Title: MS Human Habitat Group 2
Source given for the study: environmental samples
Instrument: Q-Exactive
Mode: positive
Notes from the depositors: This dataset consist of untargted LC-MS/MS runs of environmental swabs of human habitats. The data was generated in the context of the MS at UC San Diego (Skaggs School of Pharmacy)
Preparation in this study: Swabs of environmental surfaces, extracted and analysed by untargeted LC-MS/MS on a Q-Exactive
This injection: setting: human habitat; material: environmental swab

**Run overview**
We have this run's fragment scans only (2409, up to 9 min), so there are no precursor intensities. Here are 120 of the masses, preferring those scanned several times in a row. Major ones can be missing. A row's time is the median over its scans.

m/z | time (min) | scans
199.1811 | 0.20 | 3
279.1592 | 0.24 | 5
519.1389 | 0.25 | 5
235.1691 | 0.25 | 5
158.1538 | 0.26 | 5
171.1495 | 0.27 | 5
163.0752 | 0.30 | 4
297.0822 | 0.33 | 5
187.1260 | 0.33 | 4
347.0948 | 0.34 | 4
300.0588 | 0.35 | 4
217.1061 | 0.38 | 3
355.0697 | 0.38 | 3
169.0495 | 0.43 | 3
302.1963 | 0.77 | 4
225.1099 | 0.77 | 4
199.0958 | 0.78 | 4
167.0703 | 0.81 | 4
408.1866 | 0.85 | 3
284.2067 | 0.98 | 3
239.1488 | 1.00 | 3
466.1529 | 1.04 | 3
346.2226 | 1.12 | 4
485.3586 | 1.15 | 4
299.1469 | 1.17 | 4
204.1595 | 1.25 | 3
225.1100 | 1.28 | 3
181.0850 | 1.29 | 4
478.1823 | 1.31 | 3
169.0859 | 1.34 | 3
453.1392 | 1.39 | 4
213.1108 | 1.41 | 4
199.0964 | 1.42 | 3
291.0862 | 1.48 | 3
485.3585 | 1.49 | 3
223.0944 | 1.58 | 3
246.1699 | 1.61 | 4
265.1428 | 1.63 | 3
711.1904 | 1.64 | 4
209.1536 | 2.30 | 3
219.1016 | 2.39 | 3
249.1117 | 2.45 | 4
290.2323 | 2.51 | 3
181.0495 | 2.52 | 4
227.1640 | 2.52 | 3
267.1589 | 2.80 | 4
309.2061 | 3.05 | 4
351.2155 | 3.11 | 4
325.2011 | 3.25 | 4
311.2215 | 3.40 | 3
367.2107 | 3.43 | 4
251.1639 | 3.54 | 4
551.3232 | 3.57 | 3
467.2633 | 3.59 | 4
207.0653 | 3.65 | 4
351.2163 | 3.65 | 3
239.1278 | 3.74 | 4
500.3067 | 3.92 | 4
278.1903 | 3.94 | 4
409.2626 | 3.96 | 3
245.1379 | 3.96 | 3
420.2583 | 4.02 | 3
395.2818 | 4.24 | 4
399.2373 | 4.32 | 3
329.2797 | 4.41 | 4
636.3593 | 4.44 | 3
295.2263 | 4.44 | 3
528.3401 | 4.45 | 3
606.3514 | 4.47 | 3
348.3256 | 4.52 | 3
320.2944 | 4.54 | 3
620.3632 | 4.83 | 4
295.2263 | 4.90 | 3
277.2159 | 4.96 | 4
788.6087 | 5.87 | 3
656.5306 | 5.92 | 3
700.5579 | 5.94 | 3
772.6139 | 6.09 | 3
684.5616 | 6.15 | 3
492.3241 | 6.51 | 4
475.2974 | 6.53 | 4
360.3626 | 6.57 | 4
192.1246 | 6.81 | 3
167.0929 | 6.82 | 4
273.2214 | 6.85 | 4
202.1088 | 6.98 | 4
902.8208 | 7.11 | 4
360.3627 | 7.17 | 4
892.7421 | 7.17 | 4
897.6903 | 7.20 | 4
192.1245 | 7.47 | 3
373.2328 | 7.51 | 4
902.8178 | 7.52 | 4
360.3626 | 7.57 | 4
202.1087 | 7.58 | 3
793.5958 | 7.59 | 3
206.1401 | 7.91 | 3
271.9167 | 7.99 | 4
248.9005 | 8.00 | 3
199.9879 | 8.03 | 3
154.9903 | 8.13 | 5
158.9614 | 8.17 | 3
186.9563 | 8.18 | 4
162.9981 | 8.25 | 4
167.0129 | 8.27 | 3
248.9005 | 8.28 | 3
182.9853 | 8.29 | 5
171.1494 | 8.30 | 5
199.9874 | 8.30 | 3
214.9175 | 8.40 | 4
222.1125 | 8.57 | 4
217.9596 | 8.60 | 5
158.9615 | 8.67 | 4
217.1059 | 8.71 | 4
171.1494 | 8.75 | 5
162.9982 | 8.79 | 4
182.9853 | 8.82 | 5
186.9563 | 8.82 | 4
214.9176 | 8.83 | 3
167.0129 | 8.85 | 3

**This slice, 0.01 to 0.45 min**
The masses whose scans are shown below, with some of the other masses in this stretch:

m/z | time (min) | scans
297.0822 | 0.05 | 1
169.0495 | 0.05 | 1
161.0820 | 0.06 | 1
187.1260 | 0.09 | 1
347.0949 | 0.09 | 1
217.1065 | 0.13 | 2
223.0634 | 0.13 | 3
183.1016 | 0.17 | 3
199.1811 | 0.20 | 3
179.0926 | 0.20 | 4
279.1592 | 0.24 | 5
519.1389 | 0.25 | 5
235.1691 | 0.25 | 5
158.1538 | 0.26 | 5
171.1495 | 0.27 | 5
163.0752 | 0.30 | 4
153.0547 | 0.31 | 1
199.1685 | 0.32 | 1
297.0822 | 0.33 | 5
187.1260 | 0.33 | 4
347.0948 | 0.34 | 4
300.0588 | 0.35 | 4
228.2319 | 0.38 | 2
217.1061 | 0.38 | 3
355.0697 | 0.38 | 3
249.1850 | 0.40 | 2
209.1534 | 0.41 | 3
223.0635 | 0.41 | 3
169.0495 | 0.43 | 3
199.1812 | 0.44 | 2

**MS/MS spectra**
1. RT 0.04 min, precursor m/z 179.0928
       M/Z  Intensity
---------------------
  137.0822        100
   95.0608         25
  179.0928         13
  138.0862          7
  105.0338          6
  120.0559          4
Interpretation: Ion C8H11N4O+, likely [M+H]+ of C8H10N4O; structure open. A better scan would help confirm this. Estimated probability 0.85.
Assigned peaks: 179.0928: precursor; 137.0822: C6H9N4+; 120.0559: C6H6N3+; 95.0608: C5H7N2+

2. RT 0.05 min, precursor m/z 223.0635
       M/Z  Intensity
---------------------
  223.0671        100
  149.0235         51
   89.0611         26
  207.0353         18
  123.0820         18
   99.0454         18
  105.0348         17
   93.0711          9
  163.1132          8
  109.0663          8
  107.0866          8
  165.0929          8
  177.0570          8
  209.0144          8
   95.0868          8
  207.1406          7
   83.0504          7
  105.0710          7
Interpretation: No formula scored well. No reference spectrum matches.

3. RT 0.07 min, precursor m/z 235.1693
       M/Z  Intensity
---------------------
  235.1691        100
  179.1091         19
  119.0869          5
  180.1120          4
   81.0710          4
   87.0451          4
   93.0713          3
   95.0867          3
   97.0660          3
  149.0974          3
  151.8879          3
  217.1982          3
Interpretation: The ion is C15H23O2+. A better scan would help confirm this.

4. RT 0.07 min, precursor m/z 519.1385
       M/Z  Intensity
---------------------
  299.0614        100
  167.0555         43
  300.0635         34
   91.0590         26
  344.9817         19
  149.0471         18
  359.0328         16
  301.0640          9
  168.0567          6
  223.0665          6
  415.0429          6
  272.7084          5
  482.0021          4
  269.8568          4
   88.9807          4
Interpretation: Likely siloxane background ion. Estimated probability 0.95.

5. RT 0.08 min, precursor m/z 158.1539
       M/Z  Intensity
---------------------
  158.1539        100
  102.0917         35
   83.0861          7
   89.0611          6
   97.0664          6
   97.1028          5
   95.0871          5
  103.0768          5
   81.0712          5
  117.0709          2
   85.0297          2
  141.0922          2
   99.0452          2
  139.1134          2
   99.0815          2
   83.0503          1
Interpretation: Ion C9H20NO+, likely [M+H]+ of C9H19NO; structure open. Estimated probability 0.85.
Assigned peaks: 158.1539: precursor; 102.0917: C5H12NO+; 99.0815: C6H11O+; 83.0861: C6H11+

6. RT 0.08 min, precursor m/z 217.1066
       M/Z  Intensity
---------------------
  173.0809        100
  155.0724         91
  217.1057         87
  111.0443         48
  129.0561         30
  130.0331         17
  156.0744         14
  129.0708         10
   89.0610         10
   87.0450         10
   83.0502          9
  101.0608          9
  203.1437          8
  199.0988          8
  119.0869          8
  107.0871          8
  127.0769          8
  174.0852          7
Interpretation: Tentative composition C9H14N4NaO+. This spectrum alone may not be enough to confirm it.

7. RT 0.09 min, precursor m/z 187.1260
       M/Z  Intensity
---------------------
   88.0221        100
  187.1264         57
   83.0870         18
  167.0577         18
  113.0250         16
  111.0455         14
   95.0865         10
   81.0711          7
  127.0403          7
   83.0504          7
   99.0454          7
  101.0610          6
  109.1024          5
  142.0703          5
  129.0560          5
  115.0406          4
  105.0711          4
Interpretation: Tentatively 3-cyclohexyl-1,1-dimethylthiourea, CN(C)C(=S)NC1CCCCC1 (C9H18N2S, [M+H]+). A better scan would help confirm this. Estimated probability 0.60.
Assigned peaks: 187.1264: precursor; 95.0865: C7H11+; 88.0221: C3H6NS+
Candidates for C9H18N2S [M+H]+, with the chance of each: 3-cyclohexyl-1,1-dimethylthiourea, CN(C)C(=S)NC1CCCCC1, p=0.60; something else, p=0.40

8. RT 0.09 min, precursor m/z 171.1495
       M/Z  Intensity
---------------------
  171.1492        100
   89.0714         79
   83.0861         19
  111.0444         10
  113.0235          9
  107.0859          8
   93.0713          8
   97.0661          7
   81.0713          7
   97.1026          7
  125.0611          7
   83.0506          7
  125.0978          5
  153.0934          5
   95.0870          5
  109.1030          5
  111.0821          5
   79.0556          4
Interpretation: Ion C9H19N2O+, likely [M+H]+ of C9H18N2O; structure open. Estimated probability 0.87.
Assigned peaks: 171.1492: precursor; 107.0859: C8H11+; 89.0714: C3H9N2O+; 83.0861: C6H11+
Candidates for C9H18N2O [M+H]+, with the chance of each: 3-Cyclohexyl-1,1-dimethylurea, CN(C)C(=O)NC1CCCCC1, p=0.24; 1-Cyclohexyl-3-ethylurea, CCNC(=O)NC1CCCCC1, p=0.05; something else, p=0.71

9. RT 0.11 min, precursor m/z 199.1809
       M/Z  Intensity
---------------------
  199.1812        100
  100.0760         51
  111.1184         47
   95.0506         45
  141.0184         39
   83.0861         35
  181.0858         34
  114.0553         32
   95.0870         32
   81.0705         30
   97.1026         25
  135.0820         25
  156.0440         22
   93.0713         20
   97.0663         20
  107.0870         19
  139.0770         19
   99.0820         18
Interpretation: Tentative composition C11H23N2O+. Another ion of the same compound would help confirm this.

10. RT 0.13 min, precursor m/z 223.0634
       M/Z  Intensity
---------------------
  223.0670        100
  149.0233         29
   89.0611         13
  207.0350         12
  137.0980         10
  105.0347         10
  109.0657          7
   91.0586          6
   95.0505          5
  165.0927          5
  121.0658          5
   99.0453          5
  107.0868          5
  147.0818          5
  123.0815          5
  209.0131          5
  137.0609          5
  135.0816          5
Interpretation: No formula scored well. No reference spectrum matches.

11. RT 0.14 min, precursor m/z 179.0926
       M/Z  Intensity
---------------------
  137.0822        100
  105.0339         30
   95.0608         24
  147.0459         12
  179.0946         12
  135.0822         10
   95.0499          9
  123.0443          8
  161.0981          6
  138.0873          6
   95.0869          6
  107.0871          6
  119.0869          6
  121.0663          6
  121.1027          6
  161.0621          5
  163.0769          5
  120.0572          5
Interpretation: Tentative composition C8H11N4O+. A better scan would help confirm this. Estimated probability 0.78.
Assigned peaks: 179.0946: precursor; 137.0822: C6H9N4+; 95.0608: C5H7N2+; 95.0499: C6H7O+

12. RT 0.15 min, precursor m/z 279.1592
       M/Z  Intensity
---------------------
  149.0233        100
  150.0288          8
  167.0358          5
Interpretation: Tentatively MEHP, CCCCC(CC)COC(=O)c1ccccc1C(=O)O (C16H22O4, [M+H]+). Estimated probability 0.64. Likely class: Benzene and substituted derivatives.
Assigned peaks: 149.0233: C8H5O3+
Candidates for C16H22O4 [M+H]+, with the chance of each: MEHP, CCCCC(CC)COC(=O)c1ccccc1C(=O)O, p=0.64; Octyl hydrogen phthalate, CCCCCCCCOC(=O)c1ccccc1C(=O)O, p=0.04; something else, p=0.32

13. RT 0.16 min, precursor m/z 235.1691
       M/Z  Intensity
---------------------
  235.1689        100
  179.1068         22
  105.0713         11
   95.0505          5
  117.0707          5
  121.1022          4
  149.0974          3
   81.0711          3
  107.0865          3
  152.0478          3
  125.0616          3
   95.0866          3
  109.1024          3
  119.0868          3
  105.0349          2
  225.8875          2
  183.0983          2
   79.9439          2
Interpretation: [M+H]+ of C15H22O2, probably 3,5-Ditert-butyl-4-hydroxybenzaldehyde, CC(C)(C)c1cc(C=O)cc(C(C)(C)C)c1O.

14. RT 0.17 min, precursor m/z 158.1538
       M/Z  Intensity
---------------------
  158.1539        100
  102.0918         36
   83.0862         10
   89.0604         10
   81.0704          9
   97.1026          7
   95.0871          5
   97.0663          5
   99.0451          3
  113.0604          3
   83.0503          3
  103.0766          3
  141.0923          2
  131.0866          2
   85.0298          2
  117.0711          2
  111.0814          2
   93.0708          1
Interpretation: Ion C9H20NO+, likely [M+H]+ of C9H19NO; structure open. Estimated probability 0.85.
Assigned peaks: 158.1539: precursor; 102.0918: C5H12NO+; 83.0862: C6H11+; 81.0704: C6H9+

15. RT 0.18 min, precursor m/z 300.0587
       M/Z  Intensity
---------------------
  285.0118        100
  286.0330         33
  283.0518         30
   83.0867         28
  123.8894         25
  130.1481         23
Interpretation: Likely siloxane background ion. A better scan would help confirm this. Estimated probability 0.93.

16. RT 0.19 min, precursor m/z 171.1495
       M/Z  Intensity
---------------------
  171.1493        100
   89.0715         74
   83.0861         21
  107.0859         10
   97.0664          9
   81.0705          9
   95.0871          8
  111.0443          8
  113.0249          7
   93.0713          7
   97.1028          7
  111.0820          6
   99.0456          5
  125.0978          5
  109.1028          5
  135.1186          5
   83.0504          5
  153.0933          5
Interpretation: Ion C9H19N2O+, likely [M+H]+ of C9H18N2O; structure open. Estimated probability 0.88.
Assigned peaks: 171.1493: precursor; 107.0859: C8H11+; 89.0715: C3H9N2O+; 83.0861: C6H11+; 81.0705: C6H9+
Candidates for C9H18N2O [M+H]+, with the chance of each: 3-Cyclohexyl-1,1-dimethylurea, CN(C)C(=O)NC1CCCCC1, p=0.24; 1-Cyclohexyl-3-ethylurea, CCNC(=O)NC1CCCCC1, p=0.05; something else, p=0.71

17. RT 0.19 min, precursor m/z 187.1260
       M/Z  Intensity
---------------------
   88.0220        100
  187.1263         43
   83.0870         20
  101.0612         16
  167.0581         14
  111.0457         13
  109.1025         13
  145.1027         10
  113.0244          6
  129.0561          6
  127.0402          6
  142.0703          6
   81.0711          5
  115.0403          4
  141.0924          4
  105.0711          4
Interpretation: [M+H]+ of C9H18N2S, probably 3-cyclohexyl-1,1-dimethylthiourea, CN(C)C(=S)NC1CCCCC1. A better scan would help confirm this. Estimated probability 0.71.
Assigned peaks: 187.1263: precursor; 88.0220: C3H6NS+
Candidates for C9H18N2S [M+H]+, with the chance of each: 3-cyclohexyl-1,1-dimethylthiourea, CN(C)C(=S)NC1CCCCC1, p=0.71; something else, p=0.29

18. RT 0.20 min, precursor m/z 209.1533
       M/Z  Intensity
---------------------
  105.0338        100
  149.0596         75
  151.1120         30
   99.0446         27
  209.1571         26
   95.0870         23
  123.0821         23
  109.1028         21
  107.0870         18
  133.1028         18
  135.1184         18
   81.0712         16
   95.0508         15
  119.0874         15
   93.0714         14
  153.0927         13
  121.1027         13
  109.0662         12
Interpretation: The ion is C13H21O2+.

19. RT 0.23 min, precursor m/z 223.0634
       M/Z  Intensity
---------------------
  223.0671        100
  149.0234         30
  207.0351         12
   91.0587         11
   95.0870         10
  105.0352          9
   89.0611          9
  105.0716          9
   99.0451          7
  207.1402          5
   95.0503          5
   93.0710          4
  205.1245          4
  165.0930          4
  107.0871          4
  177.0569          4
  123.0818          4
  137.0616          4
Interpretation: No formula scored well. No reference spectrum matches.

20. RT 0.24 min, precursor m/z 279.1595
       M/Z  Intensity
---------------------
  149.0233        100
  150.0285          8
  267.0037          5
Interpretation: [M+H]+ of C16H22O4; a weak lead is Dibutyl phthalate, CCCCOC(=O)c1ccccc1C(=O)OCCCC or something close to it. Estimated probability 0.57. Likely class: Benzene and substituted derivatives. A better scan would help confirm this.
Assigned peaks: 149.0233: C8H5O3+

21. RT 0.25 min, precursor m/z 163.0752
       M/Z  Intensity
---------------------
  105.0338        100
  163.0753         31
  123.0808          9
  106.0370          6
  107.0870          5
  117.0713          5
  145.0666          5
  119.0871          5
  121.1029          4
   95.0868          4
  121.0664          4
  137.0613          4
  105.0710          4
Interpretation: Ion C10H11O2+, likely [M+H]+ of C10H10O2; structure open. A better scan would help confirm this. Estimated probability 0.93.
Assigned peaks: 163.0753: precursor; 105.0338: C7H5O+
Candidates for C10H10O2 [M+H]+, with the chance of each: Allyl benzoate, C=CCOC(=O)c1ccccc1, p=0.29; Benzoylacetone, CC(=O)CC(=O)c1ccccc1, p=0.18; cyclopropyl benzoate, O=C(OC1CC1)c1ccccc1, p=0.15; something else, p=0.38

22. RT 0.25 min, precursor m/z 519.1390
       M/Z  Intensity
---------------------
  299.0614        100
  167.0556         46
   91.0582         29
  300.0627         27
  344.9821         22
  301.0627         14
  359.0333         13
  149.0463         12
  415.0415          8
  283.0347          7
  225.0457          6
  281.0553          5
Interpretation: Likely siloxane background ion. Estimated probability 0.95.

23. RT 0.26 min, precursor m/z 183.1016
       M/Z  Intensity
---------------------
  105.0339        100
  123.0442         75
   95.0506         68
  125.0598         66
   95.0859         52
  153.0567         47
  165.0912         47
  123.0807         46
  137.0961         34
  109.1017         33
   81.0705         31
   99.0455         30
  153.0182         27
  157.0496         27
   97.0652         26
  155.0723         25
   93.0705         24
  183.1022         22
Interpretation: Ion C10H15O3+, likely [M+H]+ of C10H14O3; structure open. Estimated probability 0.84.
Assigned peaks: 183.1022: precursor; 165.0912: C10H13O2+; 137.0961: C9H13O+; 125.0598: C7H9O2+; 123.0442: C7H7O2+; 109.1017: C8H13+; 105.0339: C7H5O+; 97.0652: C6H9O+; 95.0859: C7H11+; 93.0705: C7H9+; 81.0705: C6H9+

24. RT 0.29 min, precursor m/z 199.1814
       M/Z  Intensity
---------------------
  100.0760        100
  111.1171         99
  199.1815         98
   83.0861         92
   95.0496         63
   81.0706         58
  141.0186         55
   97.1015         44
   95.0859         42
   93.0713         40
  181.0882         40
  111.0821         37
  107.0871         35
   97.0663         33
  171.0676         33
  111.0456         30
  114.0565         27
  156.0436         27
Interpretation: Tentative composition C11H23N2O+. Another ion of the same compound would help confirm this.

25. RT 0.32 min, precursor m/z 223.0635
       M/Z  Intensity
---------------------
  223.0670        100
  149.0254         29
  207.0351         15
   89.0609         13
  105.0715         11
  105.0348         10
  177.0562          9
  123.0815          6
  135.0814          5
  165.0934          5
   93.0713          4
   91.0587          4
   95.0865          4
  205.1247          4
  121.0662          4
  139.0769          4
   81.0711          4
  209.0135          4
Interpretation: No formula scored well. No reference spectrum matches.

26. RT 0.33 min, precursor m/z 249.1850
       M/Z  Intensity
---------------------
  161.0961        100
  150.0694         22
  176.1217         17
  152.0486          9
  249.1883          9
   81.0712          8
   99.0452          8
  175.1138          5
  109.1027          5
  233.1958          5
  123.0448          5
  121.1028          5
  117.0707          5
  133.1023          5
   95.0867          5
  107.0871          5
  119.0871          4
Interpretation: Fragments with one fitting formula: 123.0448 C7H7O2+. Ranked ion formulas (unconfirmed): C16H25O2+, score 0.22. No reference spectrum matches.

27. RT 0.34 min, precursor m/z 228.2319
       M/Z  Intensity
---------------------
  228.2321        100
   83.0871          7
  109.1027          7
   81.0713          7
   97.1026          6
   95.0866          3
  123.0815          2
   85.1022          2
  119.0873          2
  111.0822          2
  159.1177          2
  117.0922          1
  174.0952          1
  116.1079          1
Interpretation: Tentative composition C14H30NO+.

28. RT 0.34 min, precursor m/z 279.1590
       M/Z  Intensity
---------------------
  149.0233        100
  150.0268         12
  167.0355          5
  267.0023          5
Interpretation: Tentatively MEHP, CCCCC(CC)COC(=O)c1ccccc1C(=O)O (C16H22O4, [M+H]+). Estimated probability 0.64. Likely class: Benzene and substituted derivatives.
Assigned peaks: 149.0233: C8H5O3+
Candidates for C16H22O4 [M+H]+, with the chance of each: MEHP, CCCCC(CC)COC(=O)c1ccccc1C(=O)O, p=0.64; Octyl hydrogen phthalate, CCCCCCCCOC(=O)c1ccccc1C(=O)O, p=0.04; something else, p=0.32

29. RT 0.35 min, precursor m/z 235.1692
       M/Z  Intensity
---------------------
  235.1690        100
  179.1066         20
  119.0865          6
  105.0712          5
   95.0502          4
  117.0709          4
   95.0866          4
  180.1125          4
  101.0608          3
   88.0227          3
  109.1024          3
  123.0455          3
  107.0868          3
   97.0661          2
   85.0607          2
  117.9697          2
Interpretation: [M+H]+ of C15H22O2, probably 3,5-Ditert-butyl-4-hydroxybenzaldehyde, CC(C)(C)c1cc(C=O)cc(C(C)(C)C)c1O. Estimated probability 0.82.
Assigned peaks: 235.1690: precursor; 179.1066: C11H15O2+; 119.0865: C9H11+; 117.0709: C9H9+; 101.0608: C5H9O2+; 95.0866: C7H11+; 95.0502: C6H7O+
Candidates for C15H22O2 [M+H]+, with the chance of each: 3,5-Ditert-butyl-4-hydroxybenzaldehyde, CC(C)(C)c1cc(C=O)cc(C(C)(C)C)c1O, p=0.82; something else, p=0.18

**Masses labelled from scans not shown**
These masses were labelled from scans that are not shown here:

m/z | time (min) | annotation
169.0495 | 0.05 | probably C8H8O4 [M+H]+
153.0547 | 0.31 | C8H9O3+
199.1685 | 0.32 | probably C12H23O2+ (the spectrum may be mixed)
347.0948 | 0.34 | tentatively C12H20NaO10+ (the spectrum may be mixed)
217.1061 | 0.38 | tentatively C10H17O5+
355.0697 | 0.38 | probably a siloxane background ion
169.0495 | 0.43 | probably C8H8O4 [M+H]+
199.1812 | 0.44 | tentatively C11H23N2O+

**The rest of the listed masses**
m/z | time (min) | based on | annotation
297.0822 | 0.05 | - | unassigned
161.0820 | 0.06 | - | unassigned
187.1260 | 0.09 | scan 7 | tentatively 3-cyclohexyl-1,1-dimethylthiourea, C9H18N2S [M+H]+
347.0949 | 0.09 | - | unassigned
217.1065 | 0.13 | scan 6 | tentatively C9H14N4NaO+
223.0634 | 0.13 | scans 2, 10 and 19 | unassigned
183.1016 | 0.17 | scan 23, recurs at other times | probably C10H14O3 [M+H]+ (perhaps background, or a peak's tail)
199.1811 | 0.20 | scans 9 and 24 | tentatively C11H23N2O+
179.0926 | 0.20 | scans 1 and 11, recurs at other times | probably C8H10N4O [M+H]+ (perhaps background, or a peak's tail)
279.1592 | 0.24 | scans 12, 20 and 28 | tentatively MEHP, C16H22O4 [M+H]+, usually a lab contaminant
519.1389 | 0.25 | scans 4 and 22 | probably a siloxane background ion
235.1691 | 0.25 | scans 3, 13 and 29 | likely 3,5-Ditert-butyl-4-hydroxybenzaldehyde, C15H22O2 [M+H]+, usually a lab contaminant
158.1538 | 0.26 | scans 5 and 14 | probably C9H19NO [M+H]+
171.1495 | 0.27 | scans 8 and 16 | probably C9H18N2O [M+H]+
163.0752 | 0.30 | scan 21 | probably C10H10O2 [M+H]+
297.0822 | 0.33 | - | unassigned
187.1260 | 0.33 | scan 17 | likely 3-cyclohexyl-1,1-dimethylthiourea, C9H18N2S [M+H]+
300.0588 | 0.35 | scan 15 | probably a siloxane background ion
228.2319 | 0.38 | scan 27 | tentatively C14H30NO+
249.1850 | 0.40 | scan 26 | unassigned
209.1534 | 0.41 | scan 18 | probably C13H21O2+
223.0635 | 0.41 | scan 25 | unassigned